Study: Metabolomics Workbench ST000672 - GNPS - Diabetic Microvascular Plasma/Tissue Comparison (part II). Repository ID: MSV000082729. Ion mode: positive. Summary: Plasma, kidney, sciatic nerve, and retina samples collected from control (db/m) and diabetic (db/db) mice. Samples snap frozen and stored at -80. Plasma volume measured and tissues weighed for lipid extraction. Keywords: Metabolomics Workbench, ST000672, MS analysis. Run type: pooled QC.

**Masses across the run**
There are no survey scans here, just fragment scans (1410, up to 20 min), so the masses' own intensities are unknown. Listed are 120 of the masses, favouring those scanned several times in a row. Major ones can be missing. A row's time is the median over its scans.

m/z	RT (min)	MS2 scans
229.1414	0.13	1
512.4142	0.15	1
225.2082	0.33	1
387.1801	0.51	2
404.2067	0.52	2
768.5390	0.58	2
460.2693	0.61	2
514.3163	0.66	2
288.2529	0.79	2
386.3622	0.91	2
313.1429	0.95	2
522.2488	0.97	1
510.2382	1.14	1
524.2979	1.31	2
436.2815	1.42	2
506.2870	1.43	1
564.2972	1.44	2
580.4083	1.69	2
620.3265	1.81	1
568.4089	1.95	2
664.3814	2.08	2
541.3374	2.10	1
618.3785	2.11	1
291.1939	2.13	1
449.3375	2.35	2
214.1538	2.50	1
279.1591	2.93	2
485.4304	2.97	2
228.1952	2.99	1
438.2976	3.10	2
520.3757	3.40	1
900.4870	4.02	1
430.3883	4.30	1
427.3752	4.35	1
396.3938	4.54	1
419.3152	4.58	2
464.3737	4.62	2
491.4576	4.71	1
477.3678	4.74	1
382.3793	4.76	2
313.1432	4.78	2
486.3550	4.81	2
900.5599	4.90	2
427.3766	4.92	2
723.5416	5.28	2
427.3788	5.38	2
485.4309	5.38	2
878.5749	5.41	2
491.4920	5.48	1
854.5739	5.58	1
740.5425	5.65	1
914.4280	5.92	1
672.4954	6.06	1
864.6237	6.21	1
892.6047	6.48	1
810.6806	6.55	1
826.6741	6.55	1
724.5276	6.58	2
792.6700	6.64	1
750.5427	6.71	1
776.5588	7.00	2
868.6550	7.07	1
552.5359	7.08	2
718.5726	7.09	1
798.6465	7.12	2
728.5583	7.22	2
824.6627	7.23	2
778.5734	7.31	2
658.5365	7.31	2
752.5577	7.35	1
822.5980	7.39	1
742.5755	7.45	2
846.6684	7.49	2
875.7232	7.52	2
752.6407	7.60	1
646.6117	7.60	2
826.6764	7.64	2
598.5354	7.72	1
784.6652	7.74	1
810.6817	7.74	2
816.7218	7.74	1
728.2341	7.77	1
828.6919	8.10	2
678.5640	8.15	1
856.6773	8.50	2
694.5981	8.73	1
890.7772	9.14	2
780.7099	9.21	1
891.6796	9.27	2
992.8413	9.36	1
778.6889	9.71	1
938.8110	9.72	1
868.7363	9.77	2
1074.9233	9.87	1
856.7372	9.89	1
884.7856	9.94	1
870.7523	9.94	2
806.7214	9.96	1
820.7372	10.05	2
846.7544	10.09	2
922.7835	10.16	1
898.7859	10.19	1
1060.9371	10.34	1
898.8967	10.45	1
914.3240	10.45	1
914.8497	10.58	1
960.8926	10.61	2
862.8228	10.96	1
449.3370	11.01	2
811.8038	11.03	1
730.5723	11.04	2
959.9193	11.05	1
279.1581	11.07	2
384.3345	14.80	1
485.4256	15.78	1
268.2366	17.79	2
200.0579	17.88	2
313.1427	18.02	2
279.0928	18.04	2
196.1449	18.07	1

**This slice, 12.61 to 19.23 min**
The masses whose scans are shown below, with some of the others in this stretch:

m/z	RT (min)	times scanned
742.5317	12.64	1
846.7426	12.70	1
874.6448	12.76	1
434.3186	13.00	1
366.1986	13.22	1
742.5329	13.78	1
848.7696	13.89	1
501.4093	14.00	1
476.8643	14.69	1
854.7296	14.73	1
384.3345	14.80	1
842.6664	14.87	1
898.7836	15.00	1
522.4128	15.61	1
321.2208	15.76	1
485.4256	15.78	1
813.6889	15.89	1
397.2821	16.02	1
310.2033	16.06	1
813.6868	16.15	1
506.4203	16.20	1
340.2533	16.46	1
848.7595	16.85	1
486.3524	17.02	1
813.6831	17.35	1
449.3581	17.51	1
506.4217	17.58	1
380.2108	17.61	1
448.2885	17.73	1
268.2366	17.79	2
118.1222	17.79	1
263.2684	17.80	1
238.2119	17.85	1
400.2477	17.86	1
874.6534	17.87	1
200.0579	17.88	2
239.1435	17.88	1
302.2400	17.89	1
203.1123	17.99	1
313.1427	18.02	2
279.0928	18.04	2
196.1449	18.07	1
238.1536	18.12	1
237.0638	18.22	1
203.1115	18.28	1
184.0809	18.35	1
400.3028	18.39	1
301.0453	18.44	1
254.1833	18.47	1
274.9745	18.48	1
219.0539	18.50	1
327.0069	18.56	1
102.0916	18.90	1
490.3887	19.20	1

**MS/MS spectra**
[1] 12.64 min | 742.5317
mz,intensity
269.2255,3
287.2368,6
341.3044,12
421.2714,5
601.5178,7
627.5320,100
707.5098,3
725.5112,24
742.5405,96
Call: The ion is C41H77NO8P+. Likely class: Glycerophospholipids.
Peak formulas, by exact mass:
- 742.5405 = C41H77NO8P+ precursor
- 725.5112 = C41H74O8P+ (loss of NH3)
- 601.5178 = C39H69O4+
- 421.2714 = C21H42O6P+
- 341.3044 = C21H41O3+
- 287.2368 = C20H31O+

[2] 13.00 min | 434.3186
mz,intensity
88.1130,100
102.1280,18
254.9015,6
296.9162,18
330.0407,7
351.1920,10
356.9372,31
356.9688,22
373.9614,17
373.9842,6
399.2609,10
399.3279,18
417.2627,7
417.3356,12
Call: By mass alone: 102.1280 C6H16N+, 88.1130 C5H14N+. No confident formula. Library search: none.

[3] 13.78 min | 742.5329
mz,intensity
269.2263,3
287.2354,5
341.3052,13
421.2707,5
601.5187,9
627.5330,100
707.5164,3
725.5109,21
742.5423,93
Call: The ion is C41H77NO8P+. Likely class: Glycerophospholipids.
Peak formulas, by exact mass:
- 742.5423 = C41H77NO8P+ precursor
- 725.5109 = C41H74O8P+ (loss of NH3)
- 601.5187 = C39H69O4+
- 421.2707 = C21H42O6P+
- 341.3052 = C21H41O3+
- 287.2354 = C20H31O+

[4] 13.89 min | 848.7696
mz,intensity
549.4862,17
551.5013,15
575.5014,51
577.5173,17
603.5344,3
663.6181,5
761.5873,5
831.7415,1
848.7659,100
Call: [M+NH4]+ of TG 50:2, C53H98O6 (rule-based lipid annotation). Sum composition; the individual chains are not resolved.
Peak formulas, by exact mass:
- 848.7659 = C53H102NO6+ precursor
- 603.5344 = C39H71O4+
- 577.5173 = C37H69O4+
- 575.5014 = C37H67O4+
- 551.5013 = C35H67O4+
- 549.4862 = C35H65O4+

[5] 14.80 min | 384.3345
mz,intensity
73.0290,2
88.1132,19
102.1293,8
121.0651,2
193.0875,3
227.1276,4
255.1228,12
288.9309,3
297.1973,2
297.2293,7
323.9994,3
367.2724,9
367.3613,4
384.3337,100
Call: By mass alone: 88.1132 C5H14N+, 73.0290 C3H5O2+. No confident formula. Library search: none.

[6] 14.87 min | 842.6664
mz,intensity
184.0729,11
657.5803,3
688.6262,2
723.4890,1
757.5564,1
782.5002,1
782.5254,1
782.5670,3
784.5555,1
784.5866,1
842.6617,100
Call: phosphatidylcholine; PC 40:2; C48H92NO8P; [M+H]+.
Peak formulas, by exact mass:
- 842.6617 = C48H93NO8P+ precursor
- 784.5866 = C44H83NO8P+ (loss of C4H10)
- 688.6262 = C44H82NO4+
- 657.5803 = C43H77O4+
- 184.0729 = C5H15NO4P+

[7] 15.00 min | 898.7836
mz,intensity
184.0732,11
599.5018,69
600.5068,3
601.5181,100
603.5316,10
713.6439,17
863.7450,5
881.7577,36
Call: triacylglycerol; TG 54:5; C57H100O6; [M+NH4]+. Sum composition; the individual chains are not resolved.
Peak formulas, by exact mass:
- 881.7577 = C57H101O6+ (loss of NH3)
- 863.7450 = C57H99O5+ (loss of H2O + NH3)
- 713.6439 = C47H85O4+
- 603.5316 = C39H71O4+
- 601.5181 = C39H69O4+
- 599.5018 = C39H67O4+

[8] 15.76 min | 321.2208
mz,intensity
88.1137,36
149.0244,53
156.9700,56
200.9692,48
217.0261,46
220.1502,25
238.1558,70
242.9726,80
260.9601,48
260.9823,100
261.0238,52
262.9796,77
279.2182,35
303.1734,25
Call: No confident formula. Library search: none.

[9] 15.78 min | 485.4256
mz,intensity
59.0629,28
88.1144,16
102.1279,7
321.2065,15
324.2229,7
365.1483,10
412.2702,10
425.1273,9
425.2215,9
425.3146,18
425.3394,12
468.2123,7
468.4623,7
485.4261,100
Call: By mass alone: 102.1279 C6H16N+. No confident formula. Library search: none.

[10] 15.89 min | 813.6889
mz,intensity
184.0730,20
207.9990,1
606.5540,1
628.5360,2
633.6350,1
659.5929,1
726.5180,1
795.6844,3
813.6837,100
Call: Likely formula C47H93N2O6P ([M+H]+, ion C47H94N2O6P+). Likely class: Sphingolipids.
Peak formulas, by exact mass:
- 813.6837 = C47H94N2O6P+ precursor
- 633.6350 = C46H81+
- 184.0730 = C5H15NO4P+

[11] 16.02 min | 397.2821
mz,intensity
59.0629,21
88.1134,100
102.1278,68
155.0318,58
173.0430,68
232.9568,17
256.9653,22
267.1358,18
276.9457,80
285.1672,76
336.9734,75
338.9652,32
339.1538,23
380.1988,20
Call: By mass alone: 102.1278 C6H16N+. No confident formula. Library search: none.

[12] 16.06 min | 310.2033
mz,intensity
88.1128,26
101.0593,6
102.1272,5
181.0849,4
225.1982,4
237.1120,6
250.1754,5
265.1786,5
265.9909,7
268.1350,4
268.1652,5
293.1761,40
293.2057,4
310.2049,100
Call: Losses from the precursor: NH3 to 293.1761. By mass alone: 102.1272 C6H16N+, 88.1128 C5H14N+. No confident formula. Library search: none.

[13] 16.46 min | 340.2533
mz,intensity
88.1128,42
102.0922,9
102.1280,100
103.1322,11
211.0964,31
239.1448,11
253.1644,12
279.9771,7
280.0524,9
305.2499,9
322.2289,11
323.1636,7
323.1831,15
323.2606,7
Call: By mass alone: 102.1280 C6H16N+, 102.0922 C5H12NO+, 88.1128 C5H14N+. No confident formula. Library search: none.

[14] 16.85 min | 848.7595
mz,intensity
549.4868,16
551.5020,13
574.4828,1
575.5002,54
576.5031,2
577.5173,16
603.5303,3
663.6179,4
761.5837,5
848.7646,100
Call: Tentative composition C53H100NO6+.

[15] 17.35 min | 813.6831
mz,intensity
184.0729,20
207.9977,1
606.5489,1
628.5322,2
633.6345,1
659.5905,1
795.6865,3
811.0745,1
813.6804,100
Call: [M+H]+ of SM 42:2;O2, C47H93N2O6P (rule-based lipid annotation).
Peak formulas, by exact mass:
- 813.6804 = C47H94N2O6P+ precursor
- 184.0729 = C5H15NO4P+

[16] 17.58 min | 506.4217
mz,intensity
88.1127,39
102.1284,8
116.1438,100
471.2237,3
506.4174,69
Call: By mass alone: 116.1438 C7H18N+, 102.1284 C6H16N+, 88.1127 C5H14N+. Candidate ion formulas, none certain: C31H56NO4+ 0.48. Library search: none.

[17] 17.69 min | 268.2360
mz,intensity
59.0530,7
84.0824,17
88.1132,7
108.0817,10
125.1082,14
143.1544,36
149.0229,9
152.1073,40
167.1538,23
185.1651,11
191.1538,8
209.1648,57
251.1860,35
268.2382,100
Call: By mass alone: 167.1538 C10H19N2+, 143.1544 C8H19N2+, 88.1132 C5H14N+. No confident formula. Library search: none.

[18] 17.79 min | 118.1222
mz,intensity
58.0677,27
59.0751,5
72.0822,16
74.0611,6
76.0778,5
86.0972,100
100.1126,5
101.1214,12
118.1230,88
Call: Tentative composition C6H16NO+. The call may need more than this one scan.
Peak formulas, by exact mass:
- 118.1230 = C6H16NO+ precursor
- 100.1126 = C6H14N+ (loss of H2O)
- 86.0972 = C5H12N+ (loss of CH4O)
- 74.0611 = C3H8NO+ (loss of C3H8)

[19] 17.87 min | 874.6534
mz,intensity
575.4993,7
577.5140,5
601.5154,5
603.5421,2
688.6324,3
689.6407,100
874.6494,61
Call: Level 3: PS 42:1 | C48H92NO10P | [M+H]+. Only the total of carbons and double bonds is known.
Peak formulas, by exact mass:
- 874.6494 = C48H93NO10P+ precursor
- 601.5154 = C39H69O4+

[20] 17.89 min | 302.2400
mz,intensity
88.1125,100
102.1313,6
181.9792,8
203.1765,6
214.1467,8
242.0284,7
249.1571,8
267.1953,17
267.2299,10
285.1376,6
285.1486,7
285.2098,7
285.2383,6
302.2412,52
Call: By mass alone: 88.1125 C5H14N+. No confident formula. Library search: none.

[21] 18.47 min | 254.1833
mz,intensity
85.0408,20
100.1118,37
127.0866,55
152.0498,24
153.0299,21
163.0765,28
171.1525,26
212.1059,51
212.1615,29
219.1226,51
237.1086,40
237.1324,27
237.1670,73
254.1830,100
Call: By mass alone: 100.1118 C6H14N+. No confident formula. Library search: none.

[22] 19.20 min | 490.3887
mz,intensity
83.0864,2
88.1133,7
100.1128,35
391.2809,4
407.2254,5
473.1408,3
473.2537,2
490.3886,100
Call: By mass alone: 100.1128 C6H14N+. Candidate ion formulas, none certain: C30H52NO4+ 0.40. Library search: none.

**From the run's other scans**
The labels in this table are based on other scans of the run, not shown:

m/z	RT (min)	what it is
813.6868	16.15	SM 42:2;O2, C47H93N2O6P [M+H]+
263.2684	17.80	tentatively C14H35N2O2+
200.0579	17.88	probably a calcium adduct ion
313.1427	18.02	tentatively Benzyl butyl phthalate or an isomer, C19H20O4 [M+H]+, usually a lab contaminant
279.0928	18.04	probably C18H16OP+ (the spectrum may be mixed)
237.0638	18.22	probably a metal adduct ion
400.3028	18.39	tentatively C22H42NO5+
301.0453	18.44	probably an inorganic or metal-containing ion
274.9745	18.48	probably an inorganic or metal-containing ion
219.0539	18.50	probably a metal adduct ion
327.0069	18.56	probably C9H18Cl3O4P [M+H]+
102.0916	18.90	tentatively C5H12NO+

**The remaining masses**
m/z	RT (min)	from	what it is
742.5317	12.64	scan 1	C41H77NO8P+
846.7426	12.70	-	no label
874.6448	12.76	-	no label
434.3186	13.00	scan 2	no label
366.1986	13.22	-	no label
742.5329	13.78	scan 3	C41H77NO8P+
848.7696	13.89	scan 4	TG 50:2, C53H98O6 [M+NH4]+
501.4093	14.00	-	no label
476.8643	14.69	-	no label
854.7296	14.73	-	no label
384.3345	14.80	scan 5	no label
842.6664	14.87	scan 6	PC 40:2, C48H92NO8P [M+H]+
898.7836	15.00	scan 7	TG 54:5, C57H100O6 [M+NH4]+
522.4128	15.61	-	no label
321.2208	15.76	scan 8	no label
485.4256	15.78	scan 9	no label
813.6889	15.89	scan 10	probably C47H93N2O6P [M+H]+
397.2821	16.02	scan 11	no label
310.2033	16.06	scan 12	no label
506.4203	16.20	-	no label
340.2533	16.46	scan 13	no label
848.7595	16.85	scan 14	perhaps an isotope peak of C53H100NO6+
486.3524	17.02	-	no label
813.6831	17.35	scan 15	SM 42:2;O2, C47H93N2O6P [M+H]+
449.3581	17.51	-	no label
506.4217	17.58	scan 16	no label
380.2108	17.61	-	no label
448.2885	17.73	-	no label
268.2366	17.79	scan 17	no label
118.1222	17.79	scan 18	tentatively C6H16NO+
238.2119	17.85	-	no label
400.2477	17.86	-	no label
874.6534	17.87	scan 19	PS 42:1, C48H92NO10P [M+H]+
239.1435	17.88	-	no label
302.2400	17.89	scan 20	no label
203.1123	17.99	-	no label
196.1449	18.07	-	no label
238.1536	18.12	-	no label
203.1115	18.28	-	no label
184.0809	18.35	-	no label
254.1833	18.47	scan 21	no label
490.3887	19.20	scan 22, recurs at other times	no label (perhaps background, or a peak's tail)